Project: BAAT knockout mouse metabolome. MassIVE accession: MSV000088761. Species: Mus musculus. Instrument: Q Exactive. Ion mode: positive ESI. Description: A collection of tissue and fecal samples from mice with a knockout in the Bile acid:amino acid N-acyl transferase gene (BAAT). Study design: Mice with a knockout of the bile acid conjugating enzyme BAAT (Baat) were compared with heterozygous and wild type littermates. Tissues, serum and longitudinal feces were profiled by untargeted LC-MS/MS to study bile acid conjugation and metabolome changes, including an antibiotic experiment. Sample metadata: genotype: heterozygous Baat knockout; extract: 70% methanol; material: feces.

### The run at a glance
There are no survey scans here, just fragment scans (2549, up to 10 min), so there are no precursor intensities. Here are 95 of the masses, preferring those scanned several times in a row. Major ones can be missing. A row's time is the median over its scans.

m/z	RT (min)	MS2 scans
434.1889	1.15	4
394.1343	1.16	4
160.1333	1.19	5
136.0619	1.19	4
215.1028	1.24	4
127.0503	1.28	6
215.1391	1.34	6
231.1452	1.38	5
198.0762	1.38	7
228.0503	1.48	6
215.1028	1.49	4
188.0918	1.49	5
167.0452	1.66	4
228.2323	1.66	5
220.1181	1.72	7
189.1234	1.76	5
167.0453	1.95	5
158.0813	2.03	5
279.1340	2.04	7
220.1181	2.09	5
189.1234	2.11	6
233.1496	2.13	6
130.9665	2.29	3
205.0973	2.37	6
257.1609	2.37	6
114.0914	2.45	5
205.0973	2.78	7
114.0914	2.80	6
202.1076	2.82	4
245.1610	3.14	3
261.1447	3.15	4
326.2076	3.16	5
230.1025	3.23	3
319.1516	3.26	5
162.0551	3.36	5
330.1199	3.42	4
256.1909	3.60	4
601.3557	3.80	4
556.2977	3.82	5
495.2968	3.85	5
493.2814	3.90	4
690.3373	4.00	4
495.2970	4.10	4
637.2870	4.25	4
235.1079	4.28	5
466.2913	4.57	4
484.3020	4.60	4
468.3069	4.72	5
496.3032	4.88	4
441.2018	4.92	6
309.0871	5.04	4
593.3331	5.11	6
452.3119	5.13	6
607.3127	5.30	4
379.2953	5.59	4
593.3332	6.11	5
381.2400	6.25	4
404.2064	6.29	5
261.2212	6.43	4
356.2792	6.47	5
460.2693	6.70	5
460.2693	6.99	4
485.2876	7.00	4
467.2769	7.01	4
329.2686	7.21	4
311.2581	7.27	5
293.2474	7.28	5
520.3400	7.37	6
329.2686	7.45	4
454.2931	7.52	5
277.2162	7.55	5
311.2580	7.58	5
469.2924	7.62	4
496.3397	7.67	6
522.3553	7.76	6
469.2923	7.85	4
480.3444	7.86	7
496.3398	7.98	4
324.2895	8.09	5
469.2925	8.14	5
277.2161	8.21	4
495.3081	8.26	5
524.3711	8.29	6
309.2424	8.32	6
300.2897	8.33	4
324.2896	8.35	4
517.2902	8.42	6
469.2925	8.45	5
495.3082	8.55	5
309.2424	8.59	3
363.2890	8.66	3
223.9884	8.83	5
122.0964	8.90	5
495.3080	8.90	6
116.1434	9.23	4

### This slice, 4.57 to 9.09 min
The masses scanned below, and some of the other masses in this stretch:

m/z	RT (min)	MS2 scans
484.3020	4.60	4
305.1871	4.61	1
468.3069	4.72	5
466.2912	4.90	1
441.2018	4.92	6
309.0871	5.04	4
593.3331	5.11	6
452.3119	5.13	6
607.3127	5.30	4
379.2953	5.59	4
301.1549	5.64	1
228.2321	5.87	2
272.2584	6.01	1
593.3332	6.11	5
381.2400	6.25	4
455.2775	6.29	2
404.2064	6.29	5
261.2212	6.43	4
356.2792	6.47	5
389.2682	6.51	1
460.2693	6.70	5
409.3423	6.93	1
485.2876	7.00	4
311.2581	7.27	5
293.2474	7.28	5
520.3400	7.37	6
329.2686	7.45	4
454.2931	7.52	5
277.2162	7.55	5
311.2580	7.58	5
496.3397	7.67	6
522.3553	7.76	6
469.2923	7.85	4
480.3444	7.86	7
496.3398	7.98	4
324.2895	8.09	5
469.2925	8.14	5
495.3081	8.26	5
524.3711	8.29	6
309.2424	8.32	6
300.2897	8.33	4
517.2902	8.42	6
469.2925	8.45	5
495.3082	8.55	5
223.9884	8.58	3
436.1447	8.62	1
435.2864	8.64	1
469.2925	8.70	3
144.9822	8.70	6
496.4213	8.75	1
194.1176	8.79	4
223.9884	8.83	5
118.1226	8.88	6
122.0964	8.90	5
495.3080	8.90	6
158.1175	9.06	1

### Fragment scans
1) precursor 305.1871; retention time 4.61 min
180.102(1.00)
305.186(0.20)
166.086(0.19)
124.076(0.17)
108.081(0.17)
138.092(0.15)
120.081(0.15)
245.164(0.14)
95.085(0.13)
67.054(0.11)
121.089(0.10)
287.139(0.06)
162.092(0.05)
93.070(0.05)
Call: Composition C17H25N2O3+; not identified further.
Fragment ions: 67.054: C5H7+; 93.070: C7H9+; 95.085: C7H11+; 108.081: C7H10N+; 120.081: C8H10N+; 121.089: C8H11N+•; 124.076: C7H10NO+; 138.092: C8H12NO+; 162.092: C10H12NO+; 166.086: C9H12NO2+; 180.102: C10H14NO2+; 245.164: C15H21N2O+; 305.186: C17H25N2O3+ precursor

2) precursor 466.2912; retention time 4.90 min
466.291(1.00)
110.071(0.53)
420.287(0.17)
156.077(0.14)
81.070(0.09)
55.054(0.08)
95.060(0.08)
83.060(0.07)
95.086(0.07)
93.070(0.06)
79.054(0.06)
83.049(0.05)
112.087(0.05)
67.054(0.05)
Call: Ion formula probably C24H40N3O6+.
Fragment ions: 55.054: C4H7+; 67.054: C5H7+; 79.054: C6H7+; 81.070: C6H9+; 83.049: C5H7O+; 83.060: C4H7N2+; 93.070: C7H9+; 95.060: C5H7N2+; 95.086: C7H11+; 110.071: C5H8N3+; 112.087: C5H10N3+; 156.077: C6H10N3O2+; 420.287: C23H38N3O4+; 466.291: C24H40N3O6+ precursor

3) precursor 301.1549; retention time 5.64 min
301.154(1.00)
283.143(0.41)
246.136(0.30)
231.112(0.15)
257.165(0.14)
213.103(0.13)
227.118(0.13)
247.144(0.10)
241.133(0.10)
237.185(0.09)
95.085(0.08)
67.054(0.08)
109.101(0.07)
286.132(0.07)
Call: Ion C17H21N2O3+, likely [M+H]+ of C17H20N2O3; structure open.
Fragment ions: 67.054: C5H7+; 95.085: C7H11+; 109.101: C8H13+; 213.103: C13H13N2O+; 227.118: C14H15N2O+; 231.112: C13H15N2O2+; 241.133: C15H17N2O+; 246.136: C14H18N2O2+•; 247.144: C14H19N2O2+; 257.165: C16H21N2O+; 283.143: C17H19N2O2+; 286.132: C16H18N2O3+•; 301.154: C17H21N2O3+ precursor
Candidates for C17H20N2O3 [M+H]+, with the chance of each: 17% C=CC1=C(C)C(=O)NC1=CC1=NC(C)C(CCC(=O)O)=C1C; 6% C=CC1=C(C)C(=Cc2[nH]c(C)c(CCC(=O)O)c2C)NC1=O; 77% something else

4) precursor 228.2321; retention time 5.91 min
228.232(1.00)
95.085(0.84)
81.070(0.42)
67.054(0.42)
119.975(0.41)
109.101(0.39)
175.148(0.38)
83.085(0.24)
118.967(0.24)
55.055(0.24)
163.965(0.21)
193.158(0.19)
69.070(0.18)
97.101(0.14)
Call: Composition C14H30NO+; not identified further.
Fragment ions: 55.055: C4H7+; 67.054: C5H7+; 69.070: C5H9+; 81.070: C6H9+; 83.085: C6H11+; 95.085: C7H11+; 97.101: C7H13+; 109.101: C8H13+; 228.232: C14H30NO+ precursor

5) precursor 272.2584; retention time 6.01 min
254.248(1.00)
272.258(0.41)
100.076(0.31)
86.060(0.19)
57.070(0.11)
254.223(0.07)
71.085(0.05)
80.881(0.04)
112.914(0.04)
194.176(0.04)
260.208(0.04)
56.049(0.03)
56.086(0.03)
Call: Ion C16H34NO2+, likely [M+H]+ of C16H33NO2; structure open.
Fragment ions: 57.070: C4H9+; 71.085: C5H11+; 86.060: C4H8NO+; 100.076: C5H10NO+; 254.248: C16H32NO+; 272.258: C16H34NO2+ precursor
Candidates for C16H33NO2 [M+H]+, with the chance of each: 11% CCCCCCCCCCCCN1CCOC(O)C1 (in silico); 89% something else

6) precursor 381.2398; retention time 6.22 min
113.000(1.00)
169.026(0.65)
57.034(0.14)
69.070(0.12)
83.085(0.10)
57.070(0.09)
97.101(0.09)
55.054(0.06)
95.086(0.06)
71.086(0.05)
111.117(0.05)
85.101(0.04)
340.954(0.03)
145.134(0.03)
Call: Composition C23H34NaO3+; not identified further. This ion alone may not settle the call.
Fragment ions: 55.054: C4H7+; 57.034: C3H5O+; 57.070: C4H9+; 69.070: C5H9+; 71.086: C5H11+; 83.085: C6H11+; 85.101: C6H13+; 95.086: C7H11+; 97.101: C7H13+; 111.117: C8H15+; 169.026: C9H6NaO2+

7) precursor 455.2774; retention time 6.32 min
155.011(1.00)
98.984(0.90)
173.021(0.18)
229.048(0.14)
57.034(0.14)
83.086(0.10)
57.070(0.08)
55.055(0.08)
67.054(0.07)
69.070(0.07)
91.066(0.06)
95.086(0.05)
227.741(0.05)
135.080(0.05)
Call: Composition C21H44O8P+; not identified further. Likely class: Glycerophospholipids.
Fragment ions: 55.055: C4H7+; 57.034: C3H5O+; 57.070: C4H9+; 67.054: C5H7+; 69.070: C5H9+; 83.086: C6H11+; 95.086: C7H11+; 98.984: H4O4P+; 135.080: C9H11O+; 155.011: C3H8O5P+; 173.021: C3H10O6P+; 229.048: C6H14O7P+

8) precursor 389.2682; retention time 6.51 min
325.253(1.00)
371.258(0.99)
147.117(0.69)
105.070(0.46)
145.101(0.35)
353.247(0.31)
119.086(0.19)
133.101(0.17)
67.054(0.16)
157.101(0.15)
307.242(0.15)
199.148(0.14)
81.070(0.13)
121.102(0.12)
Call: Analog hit: Gitoxigenin | CC12CCC(O)CC1CCC1C2CCC2(C)C(C3=CC(=O)OC3)C(O)CC12O | [M+H-H2O]+ | delta +16.0313 | +CH4. 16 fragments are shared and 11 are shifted. Ion formula C24H37O4+. The formula is firmer than the structure.
Fragment ions: 67.054: C5H7+; 81.070: C6H9+; 105.070: C8H9+; 119.086: C9H11+; 121.102: C9H13+; 133.101: C10H13+; 145.101: C11H13+; 147.117: C11H15+; 157.101: C12H13+; 199.148: C15H19+; 307.242: C23H31+; 325.253: C23H33O+; 353.247: C24H33O2+; 371.258: C24H35O3+

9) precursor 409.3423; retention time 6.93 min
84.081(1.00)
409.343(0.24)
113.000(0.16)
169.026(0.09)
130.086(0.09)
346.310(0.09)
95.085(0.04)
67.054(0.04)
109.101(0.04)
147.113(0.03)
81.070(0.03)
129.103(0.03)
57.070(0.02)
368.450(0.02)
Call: Ion C24H45N2O3+, likely [M+H]+ of C24H44N2O3; structure open. Likely class: Carboxylic acids and derivatives.
Fragment ions: 67.054: C5H7+; 84.081: C5H10N+; 95.085: C7H11+; 130.086: C6H12NO2+; 346.310: C23H40NO+; 409.343: C24H45N2O3+ precursor

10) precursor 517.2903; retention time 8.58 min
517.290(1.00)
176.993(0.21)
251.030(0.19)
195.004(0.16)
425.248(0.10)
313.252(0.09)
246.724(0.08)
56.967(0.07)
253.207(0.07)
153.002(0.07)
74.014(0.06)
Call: Tentatively the lipid LPG O-18:2 (C24H47O8P, [M+Na]+).
Fragment ions: 176.993: C3H7NaO5P+; 195.004: C3H9NaO6P+; 251.030: C6H13NaO7P+; 313.252: C22H33O+; 517.290: C24H47NaO8P+ precursor

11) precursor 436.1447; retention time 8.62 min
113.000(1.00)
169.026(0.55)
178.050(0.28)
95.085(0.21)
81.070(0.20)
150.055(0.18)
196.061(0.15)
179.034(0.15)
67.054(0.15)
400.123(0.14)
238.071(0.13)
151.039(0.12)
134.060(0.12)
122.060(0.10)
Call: Ion C17H26NO12+, likely [M+H]+ of C17H25NO12; structure open. This scan alone may not settle the call.
Fragment ions: 67.054: C5H7+; 81.070: C6H9+; 95.085: C7H11+; 122.060: C7H8NO+; 134.060: C8H8NO+; 150.055: C8H8NO2+; 151.039: C8H7O3+; 178.050: C9H8NO3+; 179.034: C9H7O4+; 196.061: C9H10NO4+; 238.071: C11H12NO5+; 400.123: C17H22NO10+
Candidates for C17H25NO12 [M+H]+, with the chance of each: 42% CC(=O)NC1C(O)CC(O)(C(=O)O)OC1C(OC(C)=O)C(COC(C)=O)OC(C)=O; 20% CC(=O)NC1C(OC(C)=O)CC(O)(C(=O)O)OC1C(OC(C)=O)C(O)COC(C)=O; 5% CC(=O)NC1C(OC(C)=O)CC(O)(C(=O)O)OC1C(O)C(COC(C)=O)OC(C)=O; 33% something else

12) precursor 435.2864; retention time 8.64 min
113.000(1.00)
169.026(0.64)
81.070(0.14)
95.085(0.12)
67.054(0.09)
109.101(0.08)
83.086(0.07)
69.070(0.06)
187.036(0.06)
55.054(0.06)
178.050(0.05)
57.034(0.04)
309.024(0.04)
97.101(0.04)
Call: Ion C22H44O6P+, likely [M+H]+ of C22H43O6P; structure open.
Fragment ions: 55.054: C4H7+; 57.034: C3H5O+; 67.054: C5H7+; 69.070: C5H9+; 81.070: C6H9+; 83.086: C6H11+; 95.085: C7H11+; 109.101: C8H13+; 113.000: CH6O4P+; 169.026: C4H10O5P+; 187.036: C4H12O6P+
Candidates for C22H43O6P [M+H]+, with the chance of each: 15% CCCCCCCCC=CCCCCCCC=COCC(O)COP(=O)(O)OC (in silico); 85% something else

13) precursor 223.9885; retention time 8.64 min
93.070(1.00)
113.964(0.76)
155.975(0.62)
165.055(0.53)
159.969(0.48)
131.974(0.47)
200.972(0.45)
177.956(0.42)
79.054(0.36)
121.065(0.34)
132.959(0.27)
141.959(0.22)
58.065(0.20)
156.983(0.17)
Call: Reads as inorganic or metal-containing ion.

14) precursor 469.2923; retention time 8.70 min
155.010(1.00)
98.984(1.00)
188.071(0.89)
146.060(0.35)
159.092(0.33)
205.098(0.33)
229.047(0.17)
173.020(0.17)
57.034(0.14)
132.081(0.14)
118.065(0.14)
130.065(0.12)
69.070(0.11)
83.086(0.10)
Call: Tentatively the lipid LPG O-16:1 (C22H45O8P, [M+H]+).
Fragment ions: 57.034: C3H5O+; 69.070: C5H9+; 83.086: C6H11+; 98.984: H4O4P+; 155.010: C3H8O5P+; 173.020: C3H10O6P+; 229.047: C6H14O7P+

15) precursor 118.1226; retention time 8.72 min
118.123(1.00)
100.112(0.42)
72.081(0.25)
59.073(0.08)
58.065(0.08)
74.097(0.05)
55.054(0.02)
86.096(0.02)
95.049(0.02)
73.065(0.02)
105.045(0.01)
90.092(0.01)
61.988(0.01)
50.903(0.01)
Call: [M+H]+ of C6H15NO, probably N,N-Diethylethanolamine, CCN(CC)CCO. Likely class: Organonitrogen compounds.
Fragment ions: 55.054: C4H7+; 58.065: C3H8N+; 72.081: C4H10N+; 73.065: C4H9O+; 74.097: C4H12N+; 86.096: C5H12N+; 100.112: C6H14N+; 118.123: C6H16NO+ precursor
Candidates for C6H15NO [M+H]+, with the chance of each: 88% N,N-Diethylethanolamine, CCN(CC)CCO; 12% something else

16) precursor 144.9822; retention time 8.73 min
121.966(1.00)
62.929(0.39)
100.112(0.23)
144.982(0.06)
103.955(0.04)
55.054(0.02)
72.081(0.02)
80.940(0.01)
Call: Reads as inorganic or metal-containing ion.

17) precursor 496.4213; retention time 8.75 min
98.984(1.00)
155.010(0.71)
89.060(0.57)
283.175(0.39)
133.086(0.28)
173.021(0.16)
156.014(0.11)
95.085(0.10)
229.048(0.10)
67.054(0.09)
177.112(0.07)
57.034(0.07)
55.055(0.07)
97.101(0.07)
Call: Ion formula probably C26H58NO7+. This scan alone may not settle the call. Some main peaks are unassigned, so the spectrum may be mixed.

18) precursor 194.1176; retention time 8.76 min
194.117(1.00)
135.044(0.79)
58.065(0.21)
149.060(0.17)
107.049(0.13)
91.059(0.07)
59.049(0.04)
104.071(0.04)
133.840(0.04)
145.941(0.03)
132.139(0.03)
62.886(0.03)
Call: [M]+ of C11H16NO2; best candidate, uncertain: (4-carboxyphenyl)methyl-trimethylazanium, C[N+](C)(C)Cc1ccc(C(=O)O)cc1.
Fragment ions: 58.065: C3H8N+; 59.049: C3H7O+; 104.071: C4H10NO2+; 107.049: C7H7O+; 135.044: C8H7O2+; 149.060: C9H9O2+; 194.117: C11H16NO2+ precursor
Candidates for C11H16NO2 [M]+, with the chance of each: 55% (4-carboxyphenyl)methyl-trimethylazanium, C[N+](C)(C)Cc1ccc(C(=O)O)cc1; 6% (3-carboxyphenyl)methyl-trimethylazanium, C[N+](C)(C)Cc1cccc(C(=O)O)c1; 39% something else

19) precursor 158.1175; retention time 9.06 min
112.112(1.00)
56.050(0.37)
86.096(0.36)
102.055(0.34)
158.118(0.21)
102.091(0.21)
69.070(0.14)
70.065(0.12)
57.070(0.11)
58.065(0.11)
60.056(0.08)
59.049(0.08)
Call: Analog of 2-methyl-2-(piperidin-1-yl)propanoic acid (CC(C)(C(=O)O)N1CCCCC1); mass difference -14.0157, -CH2. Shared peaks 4, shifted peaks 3. So [M+H]+ of C8H15NO2. Probably one CH2 fewer (demethylated form or lower homolog); the site is not known. The formula is firmer than the structure.
Fragment ions: 56.050: C3H6N+; 58.065: C3H8N+; 59.049: C3H7O+; 69.070: C5H9+; 70.065: C4H8N+; 86.096: C5H12N+; 112.112: C7H14N+; 158.118: C8H16NO2+ precursor

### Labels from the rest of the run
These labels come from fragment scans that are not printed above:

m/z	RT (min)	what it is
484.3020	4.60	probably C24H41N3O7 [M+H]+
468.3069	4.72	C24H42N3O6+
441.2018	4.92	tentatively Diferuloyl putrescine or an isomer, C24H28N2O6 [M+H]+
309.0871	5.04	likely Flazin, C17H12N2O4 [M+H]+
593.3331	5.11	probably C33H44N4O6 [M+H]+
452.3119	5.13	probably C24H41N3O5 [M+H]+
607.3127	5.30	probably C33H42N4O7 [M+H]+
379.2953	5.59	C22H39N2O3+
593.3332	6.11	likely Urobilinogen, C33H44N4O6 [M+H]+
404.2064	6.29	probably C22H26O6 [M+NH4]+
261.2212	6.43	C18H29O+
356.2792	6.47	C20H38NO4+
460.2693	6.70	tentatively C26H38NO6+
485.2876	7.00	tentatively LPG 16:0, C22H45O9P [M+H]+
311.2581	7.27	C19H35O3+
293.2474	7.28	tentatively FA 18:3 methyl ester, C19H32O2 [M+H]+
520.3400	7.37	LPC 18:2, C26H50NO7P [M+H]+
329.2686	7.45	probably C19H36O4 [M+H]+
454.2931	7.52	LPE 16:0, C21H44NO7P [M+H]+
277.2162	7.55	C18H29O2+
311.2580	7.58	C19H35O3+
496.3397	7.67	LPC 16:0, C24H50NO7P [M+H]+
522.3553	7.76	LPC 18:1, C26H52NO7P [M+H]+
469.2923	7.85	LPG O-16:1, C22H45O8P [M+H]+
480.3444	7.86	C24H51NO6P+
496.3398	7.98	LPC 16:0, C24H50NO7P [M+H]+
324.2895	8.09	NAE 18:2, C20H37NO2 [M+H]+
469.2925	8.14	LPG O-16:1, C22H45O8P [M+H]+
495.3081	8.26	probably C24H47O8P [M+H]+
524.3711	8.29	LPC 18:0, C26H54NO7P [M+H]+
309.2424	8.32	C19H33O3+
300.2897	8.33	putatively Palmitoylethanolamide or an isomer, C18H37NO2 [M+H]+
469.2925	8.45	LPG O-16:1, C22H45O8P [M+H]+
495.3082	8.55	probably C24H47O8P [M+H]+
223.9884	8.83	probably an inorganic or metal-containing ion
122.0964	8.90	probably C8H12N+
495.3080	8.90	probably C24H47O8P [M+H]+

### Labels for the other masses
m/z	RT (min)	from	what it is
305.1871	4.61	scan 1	C17H25N2O3+
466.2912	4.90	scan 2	tentatively C24H40N3O6+
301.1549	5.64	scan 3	probably C17H20N2O3 [M+H]+
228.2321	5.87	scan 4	C14H30NO+
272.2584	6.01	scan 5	probably C16H33NO2 [M+H]+
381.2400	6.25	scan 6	probably C23H34NaO3+
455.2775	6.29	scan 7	C21H44O8P+
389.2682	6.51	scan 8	C24H37O4+
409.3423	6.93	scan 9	probably C24H44N2O3 [M+H]+
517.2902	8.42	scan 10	tentatively LPG O-18:2, C24H47O8P [M+Na]+
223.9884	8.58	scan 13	probably an inorganic or metal-containing ion
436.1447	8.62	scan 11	probably C17H25NO12 [M+H]+
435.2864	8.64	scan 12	probably C22H43O6P [M+H]+
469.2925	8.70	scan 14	tentatively LPG O-16:1, C22H45O8P [M+H]+
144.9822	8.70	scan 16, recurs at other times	probably an inorganic or metal-containing ion (perhaps background, or a peak's tail)
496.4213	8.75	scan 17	tentatively C26H58NO7+ (the spectrum may be mixed)
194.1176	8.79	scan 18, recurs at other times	tentatively (4-carboxyphenyl)methyl-trimethylazanium, C11H16NO2 [M]+, usually a lab contaminant (perhaps background, or a peak's tail)
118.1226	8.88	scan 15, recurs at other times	likely N,N-Diethylethanolamine, C6H15NO [M+H]+, usually a lab contaminant (perhaps background, or a peak's tail)
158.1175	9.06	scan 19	probably C8H15NO2 [M+H]+